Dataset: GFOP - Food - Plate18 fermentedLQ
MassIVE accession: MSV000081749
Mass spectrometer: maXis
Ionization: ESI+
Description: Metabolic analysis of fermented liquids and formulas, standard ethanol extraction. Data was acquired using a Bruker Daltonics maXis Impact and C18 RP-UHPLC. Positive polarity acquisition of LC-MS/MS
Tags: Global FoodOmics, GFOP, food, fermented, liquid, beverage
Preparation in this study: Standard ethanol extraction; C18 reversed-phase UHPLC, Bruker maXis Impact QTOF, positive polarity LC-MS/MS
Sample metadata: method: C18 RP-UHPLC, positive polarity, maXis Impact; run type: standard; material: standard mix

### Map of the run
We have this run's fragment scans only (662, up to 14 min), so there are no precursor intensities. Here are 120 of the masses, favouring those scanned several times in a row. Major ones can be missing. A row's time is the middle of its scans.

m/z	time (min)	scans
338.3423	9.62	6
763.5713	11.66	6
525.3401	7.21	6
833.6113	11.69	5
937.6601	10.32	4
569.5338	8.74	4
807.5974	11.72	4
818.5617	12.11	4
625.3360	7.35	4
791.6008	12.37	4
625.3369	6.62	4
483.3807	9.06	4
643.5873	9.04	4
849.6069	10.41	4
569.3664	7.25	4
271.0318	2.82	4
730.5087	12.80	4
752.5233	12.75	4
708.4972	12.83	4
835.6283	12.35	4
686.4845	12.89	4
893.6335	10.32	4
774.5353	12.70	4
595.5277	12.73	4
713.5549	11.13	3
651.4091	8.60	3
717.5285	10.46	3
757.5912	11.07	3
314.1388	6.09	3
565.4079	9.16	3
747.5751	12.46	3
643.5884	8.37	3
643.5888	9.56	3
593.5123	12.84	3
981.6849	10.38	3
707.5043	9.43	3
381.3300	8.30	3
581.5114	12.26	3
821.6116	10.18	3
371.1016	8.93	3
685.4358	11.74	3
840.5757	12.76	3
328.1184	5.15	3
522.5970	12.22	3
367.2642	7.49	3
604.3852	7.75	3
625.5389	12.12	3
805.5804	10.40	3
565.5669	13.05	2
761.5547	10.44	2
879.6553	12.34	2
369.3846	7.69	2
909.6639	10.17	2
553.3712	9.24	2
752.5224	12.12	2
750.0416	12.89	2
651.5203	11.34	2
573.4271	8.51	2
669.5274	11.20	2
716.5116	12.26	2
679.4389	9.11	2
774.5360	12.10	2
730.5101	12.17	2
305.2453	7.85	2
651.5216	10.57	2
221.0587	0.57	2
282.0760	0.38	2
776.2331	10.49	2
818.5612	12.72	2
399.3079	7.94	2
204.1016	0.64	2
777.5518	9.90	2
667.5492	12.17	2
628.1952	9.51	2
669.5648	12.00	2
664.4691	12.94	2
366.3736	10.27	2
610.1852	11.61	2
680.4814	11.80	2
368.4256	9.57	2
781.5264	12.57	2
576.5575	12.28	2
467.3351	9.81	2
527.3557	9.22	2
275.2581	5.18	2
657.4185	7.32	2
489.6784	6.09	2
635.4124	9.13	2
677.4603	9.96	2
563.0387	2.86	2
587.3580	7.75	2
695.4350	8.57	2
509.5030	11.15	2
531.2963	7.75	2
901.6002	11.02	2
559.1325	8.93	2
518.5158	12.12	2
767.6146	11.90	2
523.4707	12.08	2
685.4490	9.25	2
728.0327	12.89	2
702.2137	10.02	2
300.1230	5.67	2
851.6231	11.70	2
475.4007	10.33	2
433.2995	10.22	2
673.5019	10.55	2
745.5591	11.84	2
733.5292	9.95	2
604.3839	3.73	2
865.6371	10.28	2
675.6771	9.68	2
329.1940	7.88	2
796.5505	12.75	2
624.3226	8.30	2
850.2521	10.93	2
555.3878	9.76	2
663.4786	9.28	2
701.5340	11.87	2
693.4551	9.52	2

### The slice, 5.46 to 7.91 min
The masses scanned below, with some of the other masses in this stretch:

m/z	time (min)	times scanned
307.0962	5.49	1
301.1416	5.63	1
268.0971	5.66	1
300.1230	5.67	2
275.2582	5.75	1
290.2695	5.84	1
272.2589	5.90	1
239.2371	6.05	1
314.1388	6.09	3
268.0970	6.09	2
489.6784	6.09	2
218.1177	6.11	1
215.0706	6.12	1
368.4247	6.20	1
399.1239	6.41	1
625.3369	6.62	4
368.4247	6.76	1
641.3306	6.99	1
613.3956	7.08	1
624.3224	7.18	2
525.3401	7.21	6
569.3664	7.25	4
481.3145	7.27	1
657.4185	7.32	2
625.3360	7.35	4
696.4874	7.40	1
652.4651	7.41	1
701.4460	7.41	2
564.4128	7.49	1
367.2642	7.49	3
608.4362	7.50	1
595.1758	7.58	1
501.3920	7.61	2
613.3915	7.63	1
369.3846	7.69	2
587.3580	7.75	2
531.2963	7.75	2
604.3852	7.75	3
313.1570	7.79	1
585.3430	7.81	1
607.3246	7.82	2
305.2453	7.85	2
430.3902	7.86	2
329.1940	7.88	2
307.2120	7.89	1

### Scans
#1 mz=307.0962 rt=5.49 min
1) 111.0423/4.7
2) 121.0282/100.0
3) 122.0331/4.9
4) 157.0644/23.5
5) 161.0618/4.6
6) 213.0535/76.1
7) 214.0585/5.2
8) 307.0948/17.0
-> Likely formula C19H14O4 ([M+H]+, ion C19H15O4+). (p = 0.97).
Candidates for C19H14O4 [M+H]+, with the chance of each:
  O=C(c1ccc(O)cc1)c1ccc(O)cc1-c1ccc(O)cc1 (0.11)
  [4-(4-hydroxyphenoxy)phenyl]-(4-hydroxyphenyl)methanone, O=C(c1ccc(O)cc1)c1ccc(Oc2ccc(O)cc2)cc1 (0.04)
  O=C(c1ccc(O)cc1)c1ccc(O)c(-c2ccc(O)cc2)c1 (0.03)
  something else (0.82)
Peak assignments:
  307.0948: C19H15O4+ (precursor)
  213.0535: C13H9O3+
  157.0644: C11H9O+
  121.0282: C7H5O2+

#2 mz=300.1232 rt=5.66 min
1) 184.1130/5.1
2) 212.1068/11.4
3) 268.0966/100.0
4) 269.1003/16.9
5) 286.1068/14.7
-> Likely formula C17H17NO4 ([M+H]+, ion C17H18NO4+). (p = 1.00).
Candidates for C17H17NO4 [M+H]+, with the chance of each:
  COC(=O)c1cc2cc3c4c(c2oc1=O)CCCN4CCC3 (in silico) (0.20)
  something else (0.80)
Peak assignments:
  286.1068: C16H16NO4+
  268.0966: C16H14NO3+
  212.1068: C14H14NO+
  184.1130: C13H14N+

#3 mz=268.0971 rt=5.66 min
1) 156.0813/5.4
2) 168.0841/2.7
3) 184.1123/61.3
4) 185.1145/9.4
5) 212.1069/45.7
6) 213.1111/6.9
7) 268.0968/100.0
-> Composition C16H14NO3+; not identified further. (p = 0.99). Likely class: Coumarins and derivatives.
Peak assignments:
  268.0968: C16H14NO3+ (precursor)
  212.1069: C14H14NO+
  184.1123: C13H14N+
  156.0813: C11H10N+

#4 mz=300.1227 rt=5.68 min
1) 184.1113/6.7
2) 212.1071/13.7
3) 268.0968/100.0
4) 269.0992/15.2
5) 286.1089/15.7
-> Likely formula C17H17NO4 ([M+H]+, ion C17H18NO4+). (p = 1.00). Likely class: Coumarins and derivatives.
Candidates for C17H17NO4 [M+H]+, with the chance of each:
  COC(=O)c1cc2cc3c4c(c2oc1=O)CCCN4CCC3 (in silico) (0.20)
  something else (0.80)
Peak assignments:
  286.1089: C16H16NO4+
  268.0968: C16H14NO3+
  212.1071: C14H14NO+
  184.1113: C13H14N+

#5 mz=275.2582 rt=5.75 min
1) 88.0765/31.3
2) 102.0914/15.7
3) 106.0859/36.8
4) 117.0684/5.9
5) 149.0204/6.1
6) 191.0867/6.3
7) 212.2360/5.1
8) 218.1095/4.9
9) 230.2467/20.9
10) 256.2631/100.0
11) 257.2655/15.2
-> Best ion formula, uncertain: C16H35O3+. This spectrum alone may not be enough to confirm it.

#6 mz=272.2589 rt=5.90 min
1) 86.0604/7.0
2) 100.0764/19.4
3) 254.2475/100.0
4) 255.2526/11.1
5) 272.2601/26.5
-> Likely formula C16H33NO2 ([M+H]+, ion C16H34NO2+). (p = 0.81).
Candidates for C16H33NO2 [M+H]+, with the chance of each:
  CCCCCCCCCCCCN1CCOC(O)C1 (in silico) (0.11)
  something else (0.89)
Peak assignments:
  272.2601: C16H34NO2+ (precursor)
  254.2475: C16H32NO+
  100.0764: C5H10NO+
  86.0604: C4H8NO+

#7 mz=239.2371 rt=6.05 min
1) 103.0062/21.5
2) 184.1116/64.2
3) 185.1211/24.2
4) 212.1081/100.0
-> Best ion formula, uncertain: C16H31O+. Much of the strong signal is not assigned to this ion.

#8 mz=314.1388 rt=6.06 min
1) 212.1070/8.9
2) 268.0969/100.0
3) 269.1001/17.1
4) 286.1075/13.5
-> Likely Coumarin 314, CCOC(=O)c1cc2cc3c4c(c2oc1=O)CCCN4CCC3 (C18H19NO4, [M+H]+). (p = 0.89).
Candidates for C18H19NO4 [M+H]+, with the chance of each:
  Coumarin 314, CCOC(=O)c1cc2cc3c4c(c2oc1=O)CCCN4CCC3 (0.89)
  something else (0.11)
Peak assignments:
  286.1075: C16H16NO4+
  268.0969: C16H14NO3+
  212.1070: C14H14NO+

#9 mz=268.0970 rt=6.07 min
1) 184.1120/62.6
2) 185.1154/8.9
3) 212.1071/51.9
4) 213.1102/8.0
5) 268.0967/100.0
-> Composition C16H14NO3+; not identified further. Possibly formed in the source. (p = 0.99).
Peak assignments:
  268.0967: C16H14NO3+ (precursor)
  212.1071: C14H14NO+
  184.1120: C13H14N+

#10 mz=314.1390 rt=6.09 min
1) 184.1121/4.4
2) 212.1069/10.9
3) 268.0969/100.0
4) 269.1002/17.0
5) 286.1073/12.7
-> Likely Coumarin 314, CCOC(=O)c1cc2cc3c4c(c2oc1=O)CCCN4CCC3 (C18H19NO4, [M+H]+). (p = 0.90).
Candidates for C18H19NO4 [M+H]+, with the chance of each:
  Coumarin 314, CCOC(=O)c1cc2cc3c4c(c2oc1=O)CCCN4CCC3 (0.90)
  something else (0.10)
Peak assignments:
  286.1073: C16H16NO4+
  268.0969: C16H14NO3+
  212.1069: C14H14NO+
  184.1121: C13H14N+

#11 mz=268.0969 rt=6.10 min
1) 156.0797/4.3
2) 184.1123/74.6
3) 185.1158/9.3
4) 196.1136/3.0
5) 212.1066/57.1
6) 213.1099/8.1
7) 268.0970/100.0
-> Composition C16H14NO3+; not identified further. (p = 0.99). Likely class: Coumarins and derivatives. Possibly formed in the source.
Peak assignments:
  268.0970: C16H14NO3+ (precursor)
  212.1066: C14H14NO+
  184.1123: C13H14N+
  156.0797: C11H10N+

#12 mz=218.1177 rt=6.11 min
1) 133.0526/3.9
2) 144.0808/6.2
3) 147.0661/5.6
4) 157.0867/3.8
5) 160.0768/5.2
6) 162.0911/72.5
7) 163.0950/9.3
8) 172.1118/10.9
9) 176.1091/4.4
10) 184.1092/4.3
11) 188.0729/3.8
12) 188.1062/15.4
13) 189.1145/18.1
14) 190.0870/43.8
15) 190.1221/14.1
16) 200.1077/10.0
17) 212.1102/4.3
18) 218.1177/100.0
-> Likely formula C13H15NO2 ([M+H]+, ion C13H16NO2+). (p = 0.99).
Candidates for C13H15NO2 [M+H]+, with the chance of each:
  O=Cc1cc2c3c(c1O)CCCN3CCC2 (0.49)
  O=CC1CCN2CCCc3c(O)ccc1c32 (0.05)
  O=CC1(O)CCN2CCCc3cccc1c32 (0.03)
  something else (0.43)
Peak assignments:
  218.1177: C13H16NO2+ (precursor)
  200.1077: C13H14NO+
  190.1221: C12H16NO+
  190.0870: C11H12NO2+
  189.1145: C12H15NO+•
  188.1062: C12H14NO+
  172.1118: C12H14N+
  162.0911: C10H12NO+
  144.0808: C10H10N+

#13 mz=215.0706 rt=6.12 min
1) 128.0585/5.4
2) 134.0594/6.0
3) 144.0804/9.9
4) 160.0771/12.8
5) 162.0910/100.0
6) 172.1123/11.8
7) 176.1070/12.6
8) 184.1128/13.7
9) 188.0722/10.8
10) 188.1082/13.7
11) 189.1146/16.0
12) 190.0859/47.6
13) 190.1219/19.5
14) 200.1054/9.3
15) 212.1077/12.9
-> Probably not a sample metabolite as such: calcium adduct ion, CaC8H14N3Na+. (p = 0.51)

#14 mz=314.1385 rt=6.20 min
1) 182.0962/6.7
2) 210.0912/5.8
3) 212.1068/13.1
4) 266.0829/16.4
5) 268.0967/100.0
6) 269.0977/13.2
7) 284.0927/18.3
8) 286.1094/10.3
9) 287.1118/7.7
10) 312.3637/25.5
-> Likely Coumarin 314, CCOC(=O)c1cc2cc3c4c(c2oc1=O)CCCN4CCC3 (C18H19NO4, [M+H]+). (p = 0.82).
Candidates for C18H19NO4 [M+H]+, with the chance of each:
  Coumarin 314, CCOC(=O)c1cc2cc3c4c(c2oc1=O)CCCN4CCC3 (0.82)
  something else (0.18)
Peak assignments:
  284.0927: C16H14NO4+
  268.0967: C16H14NO3+
  266.0829: C16H12NO3+
  212.1068: C14H14NO+
  210.0912: C14H12NO+
  182.0962: C13H12N+

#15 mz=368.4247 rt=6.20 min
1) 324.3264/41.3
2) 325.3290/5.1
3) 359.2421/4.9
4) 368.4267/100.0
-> Best ion formula, uncertain: C25H54N+.

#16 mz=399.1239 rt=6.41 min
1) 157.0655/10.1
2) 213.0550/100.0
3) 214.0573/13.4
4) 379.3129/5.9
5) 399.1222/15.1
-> Likely formula C25H18O5 ([M+H]+, ion C25H19O5+). (p = 0.74).
Candidates for C25H18O5 [M+H]+, with the chance of each:
  bis[4-(4-hydroxyphenoxy)phenyl]methanone, O=C(c1ccc(Oc2ccc(O)cc2)cc1)c1ccc(Oc2ccc(O)cc2)cc1 (0.17)
  bis[4-hydroxy-2-(4-hydroxyphenyl)phenyl]methanone, O=C(c1ccc(O)cc1-c1ccc(O)cc1)c1ccc(O)cc1-c1ccc(O)cc1 (0.08)
  bis[4-(3-hydroxyphenoxy)phenyl]methanone, O=C(c1ccc(Oc2cccc(O)c2)cc1)c1ccc(Oc2cccc(O)c2)cc1 (0.07)
  something else (0.68)
Peak assignments:
  399.1222: C25H19O5+ (precursor)
  213.0550: C13H9O3+
  157.0655: C11H9O+

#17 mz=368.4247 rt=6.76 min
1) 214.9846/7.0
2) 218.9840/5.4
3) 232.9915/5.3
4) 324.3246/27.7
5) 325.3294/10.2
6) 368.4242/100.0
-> Best ion formula, uncertain: C25H54N+.

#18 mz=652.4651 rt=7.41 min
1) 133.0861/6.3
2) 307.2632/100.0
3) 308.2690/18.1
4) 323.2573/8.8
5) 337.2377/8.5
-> Not annotated.

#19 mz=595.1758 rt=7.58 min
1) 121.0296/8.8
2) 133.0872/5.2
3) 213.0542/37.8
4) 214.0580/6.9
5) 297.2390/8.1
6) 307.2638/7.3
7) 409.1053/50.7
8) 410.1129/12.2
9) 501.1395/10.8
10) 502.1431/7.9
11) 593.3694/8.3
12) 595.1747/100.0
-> Best ion formula, uncertain: C38H27O7+. (p = 0.58).
Peak assignments:
  595.1747: C38H27O7+ (precursor)
  502.1431: C32H22O6+•
  410.1129: C26H18O5+•
  409.1053: C26H17O5+
  213.0542: C13H9O3+

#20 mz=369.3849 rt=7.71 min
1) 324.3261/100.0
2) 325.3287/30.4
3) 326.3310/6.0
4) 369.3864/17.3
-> [M+H]+ of C23H48N2O; probably Stearamidopropyl dimethylamine, CCCCCCCCCCCCCCCCCC(=O)NCCCN(C)C or a near isomer. (p = 0.80). Likely class: Fatty Acyls.
Peak assignments:
  369.3864: C23H49N2O+ (precursor)
  324.3261: C21H42NO+

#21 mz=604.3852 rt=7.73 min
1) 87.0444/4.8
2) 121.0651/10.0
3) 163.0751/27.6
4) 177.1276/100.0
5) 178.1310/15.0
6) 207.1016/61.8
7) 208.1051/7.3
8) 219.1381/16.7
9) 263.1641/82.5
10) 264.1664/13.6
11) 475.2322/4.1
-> Cc1cc(CCC(=O)OCCOCCOCCOC(=O)CCc2cc(C)c(O)c(C(C)(C)C)c2)cc(C(C)(C)C)c1O or a close isomer (C34H50O8, [M+NH4]+). (p = 0.94). Likely class: Benzene and substituted derivatives.
Candidates for C34H50O8 [M+NH4]+, with the chance of each:
  Cc1cc(CCC(=O)OCCOCCOCCOC(=O)CCc2cc(C)c(O)c(C(C)(C)C)c2)cc(C(C)(C)C)c1O (0.42)
  something else (0.58)
Peak assignments:
  475.2322: C26H35O8+
  263.1641: C16H23O3+
  219.1381: C14H19O2+
  207.1016: C12H15O3+
  177.1276: C12H17O+
  163.0751: C10H11O2+
  121.0651: C8H9O+
  87.0444: C4H7O2+

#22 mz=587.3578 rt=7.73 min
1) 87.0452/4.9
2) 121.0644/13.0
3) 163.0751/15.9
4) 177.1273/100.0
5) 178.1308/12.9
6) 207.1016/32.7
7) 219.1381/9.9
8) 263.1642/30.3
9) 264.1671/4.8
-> Appears at about the same time as scan 21, and together they fit one molecule, C34H50O8, as [M+NH4]+ there and [M+H]+ here. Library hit: c1(C)cc(CCC(=O)OCCOCCOCCOC(=O)CCc2cc(C)c(O)c(C(C)(C)C)c2)cc(C(C)(C)C)c1O; C34H50O8; [M+H]+.
Peak assignments:
  263.1642: C16H23O3+
  219.1381: C14H19O2+
  207.1016: C12H15O3+
  177.1273: C12H17O+
  163.0751: C10H11O2+
  121.0644: C8H9O+

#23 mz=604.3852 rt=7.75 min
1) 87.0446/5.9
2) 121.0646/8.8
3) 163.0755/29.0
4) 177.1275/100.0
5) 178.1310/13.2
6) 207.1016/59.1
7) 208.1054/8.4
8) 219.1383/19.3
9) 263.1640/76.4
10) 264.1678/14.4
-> Cc1cc(CCC(=O)OCCOCCOCCOC(=O)CCc2cc(C)c(O)c(C(C)(C)C)c2)cc(C(C)(C)C)c1O or a close isomer (C34H50O8, [M+NH4]+). (p = 0.94).
Candidates for C34H50O8 [M+NH4]+, with the chance of each:
  Cc1cc(CCC(=O)OCCOCCOCCOC(=O)CCc2cc(C)c(O)c(C(C)(C)C)c2)cc(C(C)(C)C)c1O (0.42)
  something else (0.58)
Peak assignments:
  263.1640: C16H23O3+
  219.1383: C14H19O2+
  207.1016: C12H15O3+
  177.1275: C12H17O+
  163.0755: C10H11O2+
  121.0646: C8H9O+
  87.0446: C4H7O2+

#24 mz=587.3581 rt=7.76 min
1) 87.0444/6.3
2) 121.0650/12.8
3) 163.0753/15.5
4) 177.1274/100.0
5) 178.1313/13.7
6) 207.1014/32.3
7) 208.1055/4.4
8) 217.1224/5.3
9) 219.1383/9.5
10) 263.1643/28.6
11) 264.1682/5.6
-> Elutes with scan 21, and together they fit one molecule, C34H50O8, as [M+NH4]+ there and [M+H]+ here. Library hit: Cc1cc(CCC(=O)OCCOCCOCCOC(=O)CCc2cc(C)c(O)c(C(C)(C)C)c2)cc(C(C)(C)C)c1O; C34H50O8; [M+H]+. A positional isomer or stereoisomer could give the same spectrum.
Peak assignments:
  263.1643: C16H23O3+
  219.1383: C14H19O2+
  207.1014: C12H15O3+
  177.1274: C12H17O+
  163.0753: C10H11O2+
  121.0650: C8H9O+
  87.0444: C4H7O2+

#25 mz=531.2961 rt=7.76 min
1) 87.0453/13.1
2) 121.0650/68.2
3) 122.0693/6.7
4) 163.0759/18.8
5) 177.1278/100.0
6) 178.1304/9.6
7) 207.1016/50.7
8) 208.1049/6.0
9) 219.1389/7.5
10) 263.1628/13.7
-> Likely Cc1cc(CCC(=O)OCCOCCOCCOC(=O)CCc2cc(C)c(O)c(C(C)(C)C)c2)ccc1O (C30H42O8, [M+H]+). (p = 0.71).
Candidates for C30H42O8 [M+H]+, with the chance of each:
  Cc1cc(CCC(=O)OCCOCCOCCOC(=O)CCc2cc(C)c(O)c(C(C)(C)C)c2)ccc1O (0.71)
  something else (0.29)
Peak assignments:
  263.1628: C16H23O3+
  219.1389: C14H19O2+
  207.1016: C12H15O3+
  177.1278: C12H17O+
  163.0759: C10H11O2+
  121.0650: C8H9O+

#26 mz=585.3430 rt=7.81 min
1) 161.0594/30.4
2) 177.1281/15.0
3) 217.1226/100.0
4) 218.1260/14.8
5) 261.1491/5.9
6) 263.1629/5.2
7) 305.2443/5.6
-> Best ion formula, uncertain: C34H49O8+. (p = 0.63).
Candidates for C34H48O8 [M+H]+, with the chance of each:
  Cc1cc(C=CC(=O)OCCOCCOCCOC(=O)CCc2cc(C)c(O)c(C(C)(C)C)c2)cc(C(C)(C)C)c1O (in silico) (0.19)
  something else (0.81)
Peak assignments:
  263.1629: C16H23O3+
  261.1491: C16H21O3+
  217.1226: C14H17O2+
  177.1281: C12H17O+
  161.0594: C10H9O2+

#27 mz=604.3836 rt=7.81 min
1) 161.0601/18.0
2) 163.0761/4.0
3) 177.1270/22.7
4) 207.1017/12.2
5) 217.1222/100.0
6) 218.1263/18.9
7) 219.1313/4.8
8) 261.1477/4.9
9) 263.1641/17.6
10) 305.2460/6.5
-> [M+NH4]+ of C34H50O8; probably Cc1cc(CCC(=O)OCCOCCOCCOC(=O)CCc2cc(C)c(O)c(C(C)(C)C)c2)cc(C(C)(C)C)c1O or a near isomer. (p = 0.74).
Candidates for C34H50O8 [M+NH4]+, with the chance of each:
  Cc1cc(CCC(=O)OCCOCCOCCOC(=O)CCc2cc(C)c(O)c(C(C)(C)C)c2)cc(C(C)(C)C)c1O (0.45)
  Cc1cc(O)c(C(C)(C)C)cc1CCC(=O)OCCOCCOCCOC(=O)CCc1cc(C(C)(C)C)c(O)cc1C (0.04)
  Cc1cc(CC(OCCCCCCOC(Cc2cc(C)cc(C(C)(C)C)c2O)C(=O)O)C(=O)O)c(O)c(C(C)(C)C)c1 (0.04)
  something else (0.47)
Peak assignments:
  305.2460: C20H33O2+
  263.1641: C16H23O3+
  261.1477: C16H21O3+
  217.1222: C14H17O2+
  207.1017: C12H15O3+
  177.1270: C12H17O+
  163.0761: C10H11O2+
  161.0601: C10H9O2+

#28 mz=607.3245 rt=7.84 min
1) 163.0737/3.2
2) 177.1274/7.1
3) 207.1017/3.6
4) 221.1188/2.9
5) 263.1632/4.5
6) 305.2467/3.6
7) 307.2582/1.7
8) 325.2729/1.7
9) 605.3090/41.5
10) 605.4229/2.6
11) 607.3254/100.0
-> Best ion formula, uncertain: C34H48NaO8+.

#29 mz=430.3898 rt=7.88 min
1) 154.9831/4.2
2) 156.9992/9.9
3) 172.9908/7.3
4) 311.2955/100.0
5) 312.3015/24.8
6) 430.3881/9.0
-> Best ion formula, uncertain: C25H52NO4+. (p = 0.88).
Peak assignments:
  430.3881: C25H52NO4+ (precursor)
  311.2955: C20H39O2+

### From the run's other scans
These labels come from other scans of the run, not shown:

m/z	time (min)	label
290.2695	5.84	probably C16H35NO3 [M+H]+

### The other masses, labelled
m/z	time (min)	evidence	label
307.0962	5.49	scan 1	probably C19H14O4 [M+H]+
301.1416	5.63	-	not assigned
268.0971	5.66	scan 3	C16H14NO3+
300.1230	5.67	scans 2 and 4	probably C17H17NO4 [M+H]+
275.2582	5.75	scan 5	tentatively C16H35O3+
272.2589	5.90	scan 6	probably C16H33NO2 [M+H]+
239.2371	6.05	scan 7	tentatively C16H31O+ (the spectrum may be mixed)
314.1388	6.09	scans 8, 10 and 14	likely Coumarin 314, C18H19NO4 [M+H]+, usually a lab contaminant
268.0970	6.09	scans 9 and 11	C16H14NO3+
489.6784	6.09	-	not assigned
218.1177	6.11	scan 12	probably C13H15NO2 [M+H]+
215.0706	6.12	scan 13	probably a calcium adduct ion
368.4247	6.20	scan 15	tentatively C25H54N+
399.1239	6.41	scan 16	probably C25H18O5 [M+H]+
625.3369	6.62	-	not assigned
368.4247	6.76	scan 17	tentatively C25H54N+
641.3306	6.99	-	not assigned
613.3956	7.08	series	likely a PEG-type polymer or detergent, in a series 44.026 Da apart in neutral mass
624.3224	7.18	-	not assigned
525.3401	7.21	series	likely a PEG-type polymer or detergent, in a series 44.026 Da apart in neutral mass
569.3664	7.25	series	likely a PEG-type polymer or detergent, in a series 44.026 Da apart in neutral mass
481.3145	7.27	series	likely a PEG-type polymer or detergent, in a series 44.026 Da apart in neutral mass
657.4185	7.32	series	likely a PEG-type polymer or detergent, in a series 44.026 Da apart in neutral mass
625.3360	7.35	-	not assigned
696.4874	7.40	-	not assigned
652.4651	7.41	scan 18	not assigned
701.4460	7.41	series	likely a PEG-type polymer or detergent, in a series 44.026 Da apart in neutral mass
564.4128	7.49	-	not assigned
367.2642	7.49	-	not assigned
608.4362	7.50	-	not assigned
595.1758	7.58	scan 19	tentatively C38H27O7+
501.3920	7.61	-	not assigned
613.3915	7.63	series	likely a PEG-type polymer or detergent, in a series 44.026 Da apart in neutral mass
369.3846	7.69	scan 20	likely Stearamidopropyl dimethylamine or an isomer, C23H48N2O [M+H]+, usually a lab contaminant
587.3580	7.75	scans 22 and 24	putatively Cc1cc(CCC(=O)OCCOCCOCCOC(=O)CCc2cc(C)c(O)c(C(C)(C)C)c2)cc(C(C)(C)C)c1O, C34H50O8 [M+H]+, usually a lab contaminant
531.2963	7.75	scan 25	likely Cc1cc(CCC(=O)OCCOCCOCCOC(=O)CCc2cc(C)c(O)c(C(C)(C)C)c2)ccc1O, C30H42O8 [M+H]+, usually a lab contaminant
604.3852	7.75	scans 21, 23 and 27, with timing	probably [M+NH4]+ of the molecule that gives 587.3580 (C34H50O8), usually a lab contaminant
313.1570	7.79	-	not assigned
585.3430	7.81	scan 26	tentatively C34H49O8+
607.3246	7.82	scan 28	tentatively C34H48NaO8+
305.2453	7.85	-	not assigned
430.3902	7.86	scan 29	tentatively C25H52NO4+
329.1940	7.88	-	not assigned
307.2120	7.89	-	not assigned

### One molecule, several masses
- At 7.75 min, 2 masses probably come from one molecule, putatively Cc1cc(CCC(=O)OCCOCCOCCOC(=O)CCc2cc(C)c(O)c(C(C)(C)C)c2)cc(C(C)(C)C)c1O (C34H50O8), usually a lab contaminant: 587.3580 [M+H]+ and 604.3852 [M+NH4]+.